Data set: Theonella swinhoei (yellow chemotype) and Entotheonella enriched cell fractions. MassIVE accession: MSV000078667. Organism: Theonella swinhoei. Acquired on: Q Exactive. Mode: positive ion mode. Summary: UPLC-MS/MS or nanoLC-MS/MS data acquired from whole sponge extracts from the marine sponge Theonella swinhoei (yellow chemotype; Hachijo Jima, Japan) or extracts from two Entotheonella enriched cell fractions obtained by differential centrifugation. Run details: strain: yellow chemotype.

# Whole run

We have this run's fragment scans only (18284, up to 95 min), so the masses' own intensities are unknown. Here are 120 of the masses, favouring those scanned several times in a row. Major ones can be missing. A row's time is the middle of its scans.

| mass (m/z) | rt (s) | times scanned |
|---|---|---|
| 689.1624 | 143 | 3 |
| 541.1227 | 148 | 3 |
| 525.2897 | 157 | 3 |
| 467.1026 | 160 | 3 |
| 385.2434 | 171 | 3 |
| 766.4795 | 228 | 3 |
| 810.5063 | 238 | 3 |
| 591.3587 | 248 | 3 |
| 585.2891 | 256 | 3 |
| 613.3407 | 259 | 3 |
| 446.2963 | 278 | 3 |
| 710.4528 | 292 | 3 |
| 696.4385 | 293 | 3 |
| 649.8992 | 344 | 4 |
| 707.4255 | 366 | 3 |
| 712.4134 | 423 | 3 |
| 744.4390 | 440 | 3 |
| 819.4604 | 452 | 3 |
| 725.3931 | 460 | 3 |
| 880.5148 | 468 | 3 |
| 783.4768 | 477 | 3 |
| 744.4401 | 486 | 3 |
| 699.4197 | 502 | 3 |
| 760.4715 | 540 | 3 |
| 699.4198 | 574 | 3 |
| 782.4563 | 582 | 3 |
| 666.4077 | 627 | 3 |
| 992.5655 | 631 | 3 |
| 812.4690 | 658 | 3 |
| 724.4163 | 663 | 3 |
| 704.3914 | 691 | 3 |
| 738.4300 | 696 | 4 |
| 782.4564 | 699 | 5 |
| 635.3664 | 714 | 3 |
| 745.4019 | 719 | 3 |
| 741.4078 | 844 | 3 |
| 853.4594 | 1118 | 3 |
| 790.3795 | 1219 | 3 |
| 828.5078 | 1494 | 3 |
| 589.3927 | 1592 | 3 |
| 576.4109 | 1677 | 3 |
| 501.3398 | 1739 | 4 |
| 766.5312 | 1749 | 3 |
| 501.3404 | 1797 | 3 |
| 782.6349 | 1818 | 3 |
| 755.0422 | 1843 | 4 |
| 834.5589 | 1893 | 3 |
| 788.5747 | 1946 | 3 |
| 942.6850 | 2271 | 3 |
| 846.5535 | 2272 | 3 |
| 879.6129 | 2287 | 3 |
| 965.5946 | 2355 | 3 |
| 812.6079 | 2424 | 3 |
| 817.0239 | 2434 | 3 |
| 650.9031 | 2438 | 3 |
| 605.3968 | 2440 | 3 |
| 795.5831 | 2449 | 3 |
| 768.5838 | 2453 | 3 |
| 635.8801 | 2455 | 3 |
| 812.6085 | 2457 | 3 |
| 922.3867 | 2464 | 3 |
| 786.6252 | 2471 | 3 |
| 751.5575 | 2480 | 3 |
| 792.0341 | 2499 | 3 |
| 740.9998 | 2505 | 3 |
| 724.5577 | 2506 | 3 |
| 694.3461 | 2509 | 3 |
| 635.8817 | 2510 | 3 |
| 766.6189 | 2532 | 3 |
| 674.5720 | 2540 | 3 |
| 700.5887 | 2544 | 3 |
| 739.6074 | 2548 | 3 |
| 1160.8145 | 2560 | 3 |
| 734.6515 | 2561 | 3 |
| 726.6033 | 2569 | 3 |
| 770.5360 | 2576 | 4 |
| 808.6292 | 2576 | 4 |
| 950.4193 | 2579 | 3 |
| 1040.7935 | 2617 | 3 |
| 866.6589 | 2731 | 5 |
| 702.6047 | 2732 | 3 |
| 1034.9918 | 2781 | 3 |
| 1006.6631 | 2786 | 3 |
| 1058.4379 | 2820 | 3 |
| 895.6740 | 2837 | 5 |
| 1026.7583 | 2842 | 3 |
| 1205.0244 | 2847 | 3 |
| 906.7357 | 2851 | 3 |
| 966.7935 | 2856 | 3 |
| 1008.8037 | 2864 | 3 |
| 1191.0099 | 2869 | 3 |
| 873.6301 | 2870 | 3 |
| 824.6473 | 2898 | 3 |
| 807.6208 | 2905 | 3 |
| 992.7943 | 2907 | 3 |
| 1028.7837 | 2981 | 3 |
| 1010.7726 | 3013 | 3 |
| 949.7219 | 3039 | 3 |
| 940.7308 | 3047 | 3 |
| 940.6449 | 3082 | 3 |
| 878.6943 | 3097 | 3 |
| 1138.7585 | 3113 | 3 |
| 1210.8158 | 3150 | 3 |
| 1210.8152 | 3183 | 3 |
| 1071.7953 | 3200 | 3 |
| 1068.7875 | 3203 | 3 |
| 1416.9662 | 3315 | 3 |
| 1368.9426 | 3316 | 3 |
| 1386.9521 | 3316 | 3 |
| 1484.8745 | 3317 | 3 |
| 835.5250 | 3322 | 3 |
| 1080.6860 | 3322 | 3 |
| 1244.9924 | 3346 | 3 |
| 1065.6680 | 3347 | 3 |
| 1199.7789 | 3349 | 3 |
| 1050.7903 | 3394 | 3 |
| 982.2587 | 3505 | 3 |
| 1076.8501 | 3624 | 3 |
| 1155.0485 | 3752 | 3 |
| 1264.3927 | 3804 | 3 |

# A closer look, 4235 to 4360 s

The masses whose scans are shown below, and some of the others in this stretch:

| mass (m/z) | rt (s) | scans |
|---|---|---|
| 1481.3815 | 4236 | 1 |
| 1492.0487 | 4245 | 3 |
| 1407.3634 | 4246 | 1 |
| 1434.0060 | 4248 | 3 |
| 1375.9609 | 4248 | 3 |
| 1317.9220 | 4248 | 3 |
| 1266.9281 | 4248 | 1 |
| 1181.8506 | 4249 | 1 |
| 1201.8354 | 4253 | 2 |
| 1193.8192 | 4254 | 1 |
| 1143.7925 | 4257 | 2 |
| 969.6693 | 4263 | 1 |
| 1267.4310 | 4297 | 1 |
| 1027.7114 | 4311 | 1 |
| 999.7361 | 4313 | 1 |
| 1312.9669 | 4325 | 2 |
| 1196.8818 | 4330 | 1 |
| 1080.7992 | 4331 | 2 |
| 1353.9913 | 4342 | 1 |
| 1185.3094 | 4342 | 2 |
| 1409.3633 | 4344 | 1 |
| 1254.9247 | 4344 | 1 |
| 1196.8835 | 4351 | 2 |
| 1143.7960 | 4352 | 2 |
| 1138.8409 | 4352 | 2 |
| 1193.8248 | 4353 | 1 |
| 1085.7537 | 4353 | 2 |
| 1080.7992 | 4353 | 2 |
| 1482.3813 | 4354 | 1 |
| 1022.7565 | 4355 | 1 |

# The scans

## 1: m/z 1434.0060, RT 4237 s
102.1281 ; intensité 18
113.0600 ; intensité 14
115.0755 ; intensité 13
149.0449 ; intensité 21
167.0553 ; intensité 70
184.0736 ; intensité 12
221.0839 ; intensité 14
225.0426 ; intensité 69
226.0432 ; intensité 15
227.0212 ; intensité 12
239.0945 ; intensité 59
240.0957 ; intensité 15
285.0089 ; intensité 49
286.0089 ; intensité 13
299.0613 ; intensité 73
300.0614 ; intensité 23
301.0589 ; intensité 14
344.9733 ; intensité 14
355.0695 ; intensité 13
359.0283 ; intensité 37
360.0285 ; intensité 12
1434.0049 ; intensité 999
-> Likely siloxane background ion. Estimated probability 0.95.

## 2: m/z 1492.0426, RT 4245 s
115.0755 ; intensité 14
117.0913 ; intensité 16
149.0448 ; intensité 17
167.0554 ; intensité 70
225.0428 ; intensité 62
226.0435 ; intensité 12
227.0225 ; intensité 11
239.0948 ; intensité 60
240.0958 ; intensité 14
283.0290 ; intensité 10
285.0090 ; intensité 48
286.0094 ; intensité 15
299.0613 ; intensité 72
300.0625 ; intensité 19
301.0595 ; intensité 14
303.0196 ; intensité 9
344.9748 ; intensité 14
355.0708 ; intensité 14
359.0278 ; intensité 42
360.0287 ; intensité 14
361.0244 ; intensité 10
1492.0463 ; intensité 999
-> Likely siloxane background ion. Estimated probability 0.95.

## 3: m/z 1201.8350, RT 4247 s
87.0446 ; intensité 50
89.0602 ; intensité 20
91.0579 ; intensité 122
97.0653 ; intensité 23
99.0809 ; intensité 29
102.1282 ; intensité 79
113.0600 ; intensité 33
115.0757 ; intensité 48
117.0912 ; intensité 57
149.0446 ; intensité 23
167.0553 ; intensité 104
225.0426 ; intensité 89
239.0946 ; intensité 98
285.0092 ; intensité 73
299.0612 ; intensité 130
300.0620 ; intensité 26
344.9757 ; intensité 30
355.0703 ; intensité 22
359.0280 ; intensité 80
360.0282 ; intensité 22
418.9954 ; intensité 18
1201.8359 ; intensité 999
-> Likely siloxane background ion. Estimated probability 0.95.

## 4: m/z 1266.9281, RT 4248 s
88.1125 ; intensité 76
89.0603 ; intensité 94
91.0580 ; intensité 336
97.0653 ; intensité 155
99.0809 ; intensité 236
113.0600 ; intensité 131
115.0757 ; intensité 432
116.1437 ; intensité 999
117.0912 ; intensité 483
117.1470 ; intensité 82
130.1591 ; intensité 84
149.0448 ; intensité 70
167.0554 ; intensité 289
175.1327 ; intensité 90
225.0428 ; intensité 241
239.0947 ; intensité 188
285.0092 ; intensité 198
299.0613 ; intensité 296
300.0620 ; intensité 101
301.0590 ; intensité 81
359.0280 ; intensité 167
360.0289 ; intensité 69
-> By mass alone: 130.1591 C8H20N+, 116.1437 C7H18N+, 89.0603 C4H9O2+, 88.1125 C5H14N+.

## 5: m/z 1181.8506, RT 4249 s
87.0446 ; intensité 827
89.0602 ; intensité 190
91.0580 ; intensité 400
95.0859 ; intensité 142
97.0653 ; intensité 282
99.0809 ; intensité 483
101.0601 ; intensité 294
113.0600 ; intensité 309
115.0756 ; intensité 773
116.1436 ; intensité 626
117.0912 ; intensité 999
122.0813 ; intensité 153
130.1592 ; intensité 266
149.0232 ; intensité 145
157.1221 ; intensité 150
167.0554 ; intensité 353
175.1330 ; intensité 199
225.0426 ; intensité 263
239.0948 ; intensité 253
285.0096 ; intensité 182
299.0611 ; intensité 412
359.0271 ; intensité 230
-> By mass alone: 130.1592 C8H20N+, 122.0813 C4H12NO3+, 116.1436 C7H18N+, 89.0602 C4H9O2+, 87.0446 C4H7O2+.

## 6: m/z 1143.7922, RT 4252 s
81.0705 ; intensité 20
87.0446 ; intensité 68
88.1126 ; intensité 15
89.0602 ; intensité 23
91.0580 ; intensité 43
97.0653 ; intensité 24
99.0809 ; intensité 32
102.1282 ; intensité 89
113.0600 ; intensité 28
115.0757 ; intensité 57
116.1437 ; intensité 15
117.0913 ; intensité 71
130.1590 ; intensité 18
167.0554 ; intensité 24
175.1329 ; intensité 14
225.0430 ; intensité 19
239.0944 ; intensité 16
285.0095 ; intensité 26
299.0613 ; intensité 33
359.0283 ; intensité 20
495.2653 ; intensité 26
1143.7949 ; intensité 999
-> By mass alone: 130.1590 C8H20N+, 116.1437 C7H18N+, 102.1282 C6H16N+, 89.0602 C4H9O2+, 88.1126 C5H14N+, 87.0446 C4H7O2+, 81.0705 C6H9+.

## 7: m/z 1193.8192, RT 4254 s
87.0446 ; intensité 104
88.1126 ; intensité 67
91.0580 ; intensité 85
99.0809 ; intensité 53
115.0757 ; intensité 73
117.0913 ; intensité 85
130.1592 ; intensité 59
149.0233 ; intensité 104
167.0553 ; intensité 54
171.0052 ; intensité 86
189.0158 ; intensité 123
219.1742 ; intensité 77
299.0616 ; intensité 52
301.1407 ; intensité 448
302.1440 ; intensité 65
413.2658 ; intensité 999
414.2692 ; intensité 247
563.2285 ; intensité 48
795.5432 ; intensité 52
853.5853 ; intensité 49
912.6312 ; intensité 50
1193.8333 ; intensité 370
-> By mass alone: 130.1592 C8H20N+, 88.1126 C5H14N+, 87.0446 C4H7O2+.

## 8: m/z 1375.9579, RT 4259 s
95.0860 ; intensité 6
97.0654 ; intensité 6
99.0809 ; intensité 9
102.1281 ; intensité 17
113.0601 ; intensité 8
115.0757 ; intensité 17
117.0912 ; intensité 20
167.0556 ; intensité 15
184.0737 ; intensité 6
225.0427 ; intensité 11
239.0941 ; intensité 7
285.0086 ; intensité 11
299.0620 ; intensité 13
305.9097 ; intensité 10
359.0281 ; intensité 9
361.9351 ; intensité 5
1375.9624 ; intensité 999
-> Likely siloxane background ion. Estimated probability 0.95.

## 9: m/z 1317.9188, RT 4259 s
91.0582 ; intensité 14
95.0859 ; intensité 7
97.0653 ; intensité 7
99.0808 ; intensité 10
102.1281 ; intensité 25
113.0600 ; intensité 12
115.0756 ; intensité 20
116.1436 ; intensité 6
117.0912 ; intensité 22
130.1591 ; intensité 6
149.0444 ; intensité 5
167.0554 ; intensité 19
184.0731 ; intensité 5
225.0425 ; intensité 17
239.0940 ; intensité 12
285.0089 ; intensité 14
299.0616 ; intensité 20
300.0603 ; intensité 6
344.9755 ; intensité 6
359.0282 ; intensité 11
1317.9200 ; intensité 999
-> Likely siloxane background ion. Estimated probability 0.95.

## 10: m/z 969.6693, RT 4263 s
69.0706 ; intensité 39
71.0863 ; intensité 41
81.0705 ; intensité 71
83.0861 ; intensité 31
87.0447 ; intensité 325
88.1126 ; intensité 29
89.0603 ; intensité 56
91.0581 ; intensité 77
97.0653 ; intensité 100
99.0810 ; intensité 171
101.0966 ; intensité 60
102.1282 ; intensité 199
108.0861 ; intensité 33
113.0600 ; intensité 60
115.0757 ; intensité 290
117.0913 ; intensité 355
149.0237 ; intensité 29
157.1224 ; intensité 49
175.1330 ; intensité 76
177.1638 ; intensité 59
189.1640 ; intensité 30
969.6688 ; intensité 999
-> Best ion formula, uncertain: C48H98NaO17+. Estimated probability 0.54.
Peaks:
- 969.6688 C48H98NaO17+ (precursor)
- 175.1330 C9H19O3+
- 157.1224 C9H17O2+
- 117.0913 C6H13O2+
- 115.0757 C6H11O2+
- 113.0600 C6H9O2+
- 101.0966 C6H13O+
- 99.0810 C6H11O+
- 97.0653 C6H9O+
- 89.0603 C4H9O2+
- 87.0447 C4H7O2+
- 83.0861 C6H11+
- 81.0705 C6H9+
- 71.0863 C5H11+
- 69.0706 C5H9+

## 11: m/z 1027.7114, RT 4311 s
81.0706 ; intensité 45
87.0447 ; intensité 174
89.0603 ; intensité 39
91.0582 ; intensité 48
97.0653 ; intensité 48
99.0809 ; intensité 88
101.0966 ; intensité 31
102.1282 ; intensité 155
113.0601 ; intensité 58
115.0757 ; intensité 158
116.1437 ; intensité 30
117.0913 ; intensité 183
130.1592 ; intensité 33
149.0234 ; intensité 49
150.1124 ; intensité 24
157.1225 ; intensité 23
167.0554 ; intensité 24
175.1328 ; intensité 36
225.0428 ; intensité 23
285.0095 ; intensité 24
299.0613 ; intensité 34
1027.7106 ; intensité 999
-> Best ion formula, uncertain: C51H104NaO18+. Estimated probability 0.50.
Peaks:
- 1027.7106 C51H104NaO18+ (precursor)
- 175.1328 C9H19O3+
- 167.0554 C5H11O6+
- 157.1225 C9H17O2+
- 117.0913 C6H13O2+
- 115.0757 C6H11O2+
- 113.0601 C6H9O2+
- 101.0966 C6H13O+
- 99.0809 C6H11O+
- 97.0653 C6H9O+
- 89.0603 C4H9O2+
- 87.0447 C4H7O2+
- 81.0706 C6H9+

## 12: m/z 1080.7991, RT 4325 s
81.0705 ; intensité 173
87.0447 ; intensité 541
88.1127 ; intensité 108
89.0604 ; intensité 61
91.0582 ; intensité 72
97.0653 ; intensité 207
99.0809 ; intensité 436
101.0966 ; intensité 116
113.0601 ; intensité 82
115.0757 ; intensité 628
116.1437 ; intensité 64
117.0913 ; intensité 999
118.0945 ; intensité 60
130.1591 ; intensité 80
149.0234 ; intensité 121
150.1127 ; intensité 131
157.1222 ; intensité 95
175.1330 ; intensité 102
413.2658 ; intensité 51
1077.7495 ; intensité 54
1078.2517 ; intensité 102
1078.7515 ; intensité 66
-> By mass alone: 150.1127 C6H16NO3+, 130.1591 C8H20N+, 116.1437 C7H18N+, 89.0604 C4H9O2+, 88.1127 C5H14N+, 87.0447 C4H7O2+, 81.0705 C6H9+.

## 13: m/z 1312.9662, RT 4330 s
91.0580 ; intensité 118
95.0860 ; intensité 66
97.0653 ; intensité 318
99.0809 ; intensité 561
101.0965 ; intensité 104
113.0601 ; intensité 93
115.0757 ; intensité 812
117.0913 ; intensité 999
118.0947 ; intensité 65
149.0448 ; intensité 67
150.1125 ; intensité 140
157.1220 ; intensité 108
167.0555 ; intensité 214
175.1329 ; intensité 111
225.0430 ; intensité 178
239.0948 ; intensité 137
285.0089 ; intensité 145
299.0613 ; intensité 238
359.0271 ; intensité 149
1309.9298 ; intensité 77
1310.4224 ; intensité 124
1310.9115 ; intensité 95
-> By mass alone: 150.1125 C6H16NO3+.

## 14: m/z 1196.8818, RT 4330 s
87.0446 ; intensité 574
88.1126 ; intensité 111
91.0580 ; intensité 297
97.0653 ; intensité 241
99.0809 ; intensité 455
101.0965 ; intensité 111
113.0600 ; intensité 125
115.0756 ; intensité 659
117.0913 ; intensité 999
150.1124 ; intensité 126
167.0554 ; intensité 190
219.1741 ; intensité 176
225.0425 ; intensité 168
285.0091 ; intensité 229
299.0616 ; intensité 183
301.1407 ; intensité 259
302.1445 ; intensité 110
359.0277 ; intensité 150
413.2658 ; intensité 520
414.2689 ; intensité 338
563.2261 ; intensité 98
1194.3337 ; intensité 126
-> By mass alone: 150.1124 C6H16NO3+, 88.1126 C5H14N+, 87.0446 C4H7O2+.

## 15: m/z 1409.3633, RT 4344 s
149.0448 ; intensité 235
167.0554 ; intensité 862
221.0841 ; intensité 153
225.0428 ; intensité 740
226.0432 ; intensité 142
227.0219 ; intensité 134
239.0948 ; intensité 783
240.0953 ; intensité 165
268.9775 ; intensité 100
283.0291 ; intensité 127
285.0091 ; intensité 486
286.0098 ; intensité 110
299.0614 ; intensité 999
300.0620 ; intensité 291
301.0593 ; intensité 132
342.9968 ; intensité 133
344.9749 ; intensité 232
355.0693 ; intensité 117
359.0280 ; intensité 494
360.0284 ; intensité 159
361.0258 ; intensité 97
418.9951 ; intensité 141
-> Likely siloxane background ion. Estimated probability 0.95.

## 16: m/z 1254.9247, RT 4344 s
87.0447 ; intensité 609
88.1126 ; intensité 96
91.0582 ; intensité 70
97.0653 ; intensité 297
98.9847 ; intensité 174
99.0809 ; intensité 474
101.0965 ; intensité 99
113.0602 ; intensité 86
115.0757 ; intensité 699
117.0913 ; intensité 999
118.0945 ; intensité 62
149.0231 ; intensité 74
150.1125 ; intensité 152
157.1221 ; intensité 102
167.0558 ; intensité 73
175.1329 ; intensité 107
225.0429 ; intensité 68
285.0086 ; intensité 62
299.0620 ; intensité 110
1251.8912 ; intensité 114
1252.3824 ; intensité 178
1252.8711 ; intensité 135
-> Best ion formula, uncertain: C63H132NO22+. This spectrum alone may not be enough to confirm it. Estimated probability 0.60.
Chance of each structure for C63H128O22 [M+NH4]+:
- CC(O)COC(C)COC(C)COC(C)COC(C)COC(C)COC(C)COC(C)COC(C)COC(C)COC(C)COC(C)COC(C)COC(C)COC(C)COC(C)COC(C)COC(C)COC(C)COC(C)COC(C)CO: 39%
- not listed: 61%
Peaks:
- 285.0086 C7H9O12+
- 175.1329 C9H19O3+
- 167.0558 C5H11O6+
- 157.1221 C9H17O2+
- 150.1125 C6H16NO3+
- 117.0913 C6H13O2+
- 115.0757 C6H11O2+
- 113.0602 C6H9O2+
- 101.0965 C6H13O+
- 99.0809 C6H11O+
- 97.0653 C6H9O+
- 87.0447 C4H7O2+

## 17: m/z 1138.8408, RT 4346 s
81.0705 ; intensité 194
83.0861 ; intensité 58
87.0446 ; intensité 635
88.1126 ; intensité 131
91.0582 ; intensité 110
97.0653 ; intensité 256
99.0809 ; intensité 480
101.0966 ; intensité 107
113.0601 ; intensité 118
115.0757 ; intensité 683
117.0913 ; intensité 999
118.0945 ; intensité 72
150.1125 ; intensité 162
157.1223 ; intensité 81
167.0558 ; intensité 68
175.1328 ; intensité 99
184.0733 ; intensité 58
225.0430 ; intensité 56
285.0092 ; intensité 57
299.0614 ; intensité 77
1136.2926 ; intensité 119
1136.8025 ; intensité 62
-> By mass alone: 150.1125 C6H16NO3+, 88.1126 C5H14N+, 87.0446 C4H7O2+, 83.0861 C6H11+, 81.0705 C6H9+.

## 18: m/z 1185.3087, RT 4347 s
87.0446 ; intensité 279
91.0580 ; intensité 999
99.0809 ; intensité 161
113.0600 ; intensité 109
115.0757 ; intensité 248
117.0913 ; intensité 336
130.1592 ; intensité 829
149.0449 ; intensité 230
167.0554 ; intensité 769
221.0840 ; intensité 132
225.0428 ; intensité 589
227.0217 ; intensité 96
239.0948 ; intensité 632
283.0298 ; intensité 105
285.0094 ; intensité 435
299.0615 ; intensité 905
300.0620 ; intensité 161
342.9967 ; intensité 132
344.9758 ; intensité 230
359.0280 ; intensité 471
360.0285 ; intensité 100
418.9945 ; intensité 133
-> Likely siloxane background ion. Estimated probability 0.95.

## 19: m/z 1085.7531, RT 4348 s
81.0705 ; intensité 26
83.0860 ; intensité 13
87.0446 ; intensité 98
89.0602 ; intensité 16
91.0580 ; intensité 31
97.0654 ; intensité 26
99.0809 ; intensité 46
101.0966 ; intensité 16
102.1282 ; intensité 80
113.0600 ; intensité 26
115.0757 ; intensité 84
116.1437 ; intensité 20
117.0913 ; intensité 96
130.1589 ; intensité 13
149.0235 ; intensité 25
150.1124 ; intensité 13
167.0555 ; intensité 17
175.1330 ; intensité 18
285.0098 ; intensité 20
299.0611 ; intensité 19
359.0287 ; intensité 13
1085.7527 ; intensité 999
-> By mass alone: 150.1124 C6H16NO3+, 130.1589 C8H20N+, 116.1437 C7H18N+, 102.1282 C6H16N+, 89.0602 C4H9O2+, 87.0446 C4H7O2+, 83.0860 C6H11+, 81.0705 C6H9+.

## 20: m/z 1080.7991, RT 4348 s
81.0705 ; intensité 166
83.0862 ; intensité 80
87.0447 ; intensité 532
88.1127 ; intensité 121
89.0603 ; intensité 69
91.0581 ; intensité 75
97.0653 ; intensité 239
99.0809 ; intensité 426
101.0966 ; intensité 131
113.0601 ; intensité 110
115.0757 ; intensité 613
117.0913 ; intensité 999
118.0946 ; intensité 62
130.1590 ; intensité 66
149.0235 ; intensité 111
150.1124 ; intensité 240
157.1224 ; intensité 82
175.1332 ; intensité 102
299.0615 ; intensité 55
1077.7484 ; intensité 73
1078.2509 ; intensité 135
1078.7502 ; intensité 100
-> By mass alone: 150.1124 C6H16NO3+, 130.1590 C8H20N+, 89.0603 C4H9O2+, 88.1127 C5H14N+, 87.0447 C4H7O2+, 83.0862 C6H11+, 81.0705 C6H9+.

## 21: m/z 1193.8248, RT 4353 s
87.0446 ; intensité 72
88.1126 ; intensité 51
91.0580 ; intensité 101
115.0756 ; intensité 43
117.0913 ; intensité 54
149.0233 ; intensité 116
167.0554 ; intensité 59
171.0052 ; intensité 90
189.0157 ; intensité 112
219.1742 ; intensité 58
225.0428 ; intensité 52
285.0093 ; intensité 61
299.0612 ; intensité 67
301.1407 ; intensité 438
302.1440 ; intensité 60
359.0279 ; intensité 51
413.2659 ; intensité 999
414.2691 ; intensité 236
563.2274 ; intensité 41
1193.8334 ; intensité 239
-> By mass alone: 88.1126 C5H14N+, 87.0446 C4H7O2+.

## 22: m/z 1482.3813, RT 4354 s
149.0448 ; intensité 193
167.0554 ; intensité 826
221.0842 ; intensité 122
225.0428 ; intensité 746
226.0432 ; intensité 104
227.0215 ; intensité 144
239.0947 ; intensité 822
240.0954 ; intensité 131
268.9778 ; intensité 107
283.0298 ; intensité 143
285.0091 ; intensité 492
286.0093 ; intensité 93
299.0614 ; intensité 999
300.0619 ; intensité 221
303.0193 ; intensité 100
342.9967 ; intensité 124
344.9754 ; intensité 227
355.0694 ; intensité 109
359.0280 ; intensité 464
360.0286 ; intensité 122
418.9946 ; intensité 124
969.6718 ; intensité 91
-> Likely siloxane background ion. Estimated probability 0.95.

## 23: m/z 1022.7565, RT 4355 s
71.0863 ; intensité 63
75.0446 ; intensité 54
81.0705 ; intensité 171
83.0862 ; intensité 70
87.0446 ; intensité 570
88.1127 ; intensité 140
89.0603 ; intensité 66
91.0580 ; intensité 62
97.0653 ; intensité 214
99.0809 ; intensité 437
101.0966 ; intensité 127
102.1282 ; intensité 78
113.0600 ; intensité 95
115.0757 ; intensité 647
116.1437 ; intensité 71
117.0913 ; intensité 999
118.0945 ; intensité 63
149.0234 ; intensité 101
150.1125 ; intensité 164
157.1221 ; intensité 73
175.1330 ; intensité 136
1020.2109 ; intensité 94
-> Best ion formula, uncertain: C51H108NO18+. This spectrum alone may not be enough to confirm it. Estimated probability 0.59.
Peaks:
- 175.1330 C9H19O3+
- 157.1221 C9H17O2+
- 150.1125 C6H16NO3+
- 117.0913 C6H13O2+
- 115.0757 C6H11O2+
- 113.0600 C6H9O2+
- 101.0966 C6H13O+
- 99.0809 C6H11O+
- 97.0653 C6H9O+
- 89.0603 C4H9O2+
- 87.0446 C4H7O2+
- 83.0862 C6H11+
- 81.0705 C6H9+
- 75.0446 C3H7O2+
- 71.0863 C5H11+

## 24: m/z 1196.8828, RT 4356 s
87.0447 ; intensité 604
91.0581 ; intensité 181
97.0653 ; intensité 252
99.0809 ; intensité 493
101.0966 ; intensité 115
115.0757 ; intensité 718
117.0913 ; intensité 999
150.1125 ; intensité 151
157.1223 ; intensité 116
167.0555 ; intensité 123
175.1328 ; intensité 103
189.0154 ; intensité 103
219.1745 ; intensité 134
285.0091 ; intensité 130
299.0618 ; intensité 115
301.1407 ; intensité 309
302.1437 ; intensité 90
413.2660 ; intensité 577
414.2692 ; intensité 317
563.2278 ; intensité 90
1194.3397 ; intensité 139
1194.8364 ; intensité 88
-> By mass alone: 150.1125 C6H16NO3+, 87.0447 C4H7O2+.

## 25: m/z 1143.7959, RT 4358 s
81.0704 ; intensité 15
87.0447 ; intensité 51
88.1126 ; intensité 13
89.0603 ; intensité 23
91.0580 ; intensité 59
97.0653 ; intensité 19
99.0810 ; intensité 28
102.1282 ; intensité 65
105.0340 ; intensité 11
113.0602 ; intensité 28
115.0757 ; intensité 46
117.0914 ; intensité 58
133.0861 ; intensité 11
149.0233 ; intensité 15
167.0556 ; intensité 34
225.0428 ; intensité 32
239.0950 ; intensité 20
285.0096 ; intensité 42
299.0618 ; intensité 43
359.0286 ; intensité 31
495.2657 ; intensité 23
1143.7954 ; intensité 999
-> By mass alone: 102.1282 C6H16N+, 89.0603 C4H9O2+, 88.1126 C5H14N+, 87.0447 C4H7O2+.

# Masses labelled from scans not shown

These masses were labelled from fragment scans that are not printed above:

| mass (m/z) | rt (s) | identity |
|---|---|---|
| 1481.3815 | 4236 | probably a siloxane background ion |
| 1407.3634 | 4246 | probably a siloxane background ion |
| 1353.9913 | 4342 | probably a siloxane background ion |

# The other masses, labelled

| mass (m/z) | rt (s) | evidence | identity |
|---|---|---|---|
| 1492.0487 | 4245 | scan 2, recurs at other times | probably a siloxane background ion (perhaps background, or a peak's tail) |
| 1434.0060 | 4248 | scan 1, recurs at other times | probably a siloxane background ion (perhaps background, or a peak's tail) |
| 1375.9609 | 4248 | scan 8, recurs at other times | probably a siloxane background ion (perhaps background, or a peak's tail) |
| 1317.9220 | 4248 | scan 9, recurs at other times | probably a siloxane background ion (perhaps background, or a peak's tail) |
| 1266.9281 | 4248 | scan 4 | unknown |
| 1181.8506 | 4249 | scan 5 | unknown |
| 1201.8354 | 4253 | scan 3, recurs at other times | probably a siloxane background ion (perhaps background, or a peak's tail) |
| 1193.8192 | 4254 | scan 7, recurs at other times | unknown (perhaps background, or a peak's tail) |
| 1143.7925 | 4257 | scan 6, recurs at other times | unknown (perhaps background, or a peak's tail) |
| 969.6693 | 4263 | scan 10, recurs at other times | tentatively C48H98NaO17+ (perhaps background, or a peak's tail) |
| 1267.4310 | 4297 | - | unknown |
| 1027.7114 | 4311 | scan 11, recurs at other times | tentatively C51H104NaO18+ (perhaps background, or a peak's tail) |
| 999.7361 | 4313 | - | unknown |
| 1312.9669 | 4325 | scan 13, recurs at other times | unknown (perhaps background, or a peak's tail) |
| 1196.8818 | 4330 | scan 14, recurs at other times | unknown (perhaps background, or a peak's tail) |
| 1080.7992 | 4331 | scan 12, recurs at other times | unknown (perhaps background, or a peak's tail) |
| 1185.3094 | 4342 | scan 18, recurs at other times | probably a siloxane background ion (perhaps background, or a peak's tail) |
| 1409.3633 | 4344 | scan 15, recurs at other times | probably a siloxane background ion (perhaps background, or a peak's tail) |
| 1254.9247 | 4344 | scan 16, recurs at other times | tentatively C63H132NO22+ (perhaps background, or a peak's tail) |
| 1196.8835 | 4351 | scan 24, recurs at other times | unknown (perhaps background, or a peak's tail) |
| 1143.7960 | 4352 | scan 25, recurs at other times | unknown (perhaps background, or a peak's tail) |
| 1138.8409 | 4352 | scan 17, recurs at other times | unknown (perhaps background, or a peak's tail) |
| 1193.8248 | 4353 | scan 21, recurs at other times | unknown (perhaps background, or a peak's tail) |
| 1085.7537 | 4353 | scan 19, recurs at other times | unknown (perhaps background, or a peak's tail) |
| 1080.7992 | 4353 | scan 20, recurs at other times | unknown (perhaps background, or a peak's tail) |
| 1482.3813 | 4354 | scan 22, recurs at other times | probably a siloxane background ion (perhaps background, or a peak's tail) |
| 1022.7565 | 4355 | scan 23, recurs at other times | tentatively C51H108NO18+ (perhaps background, or a peak's tail) |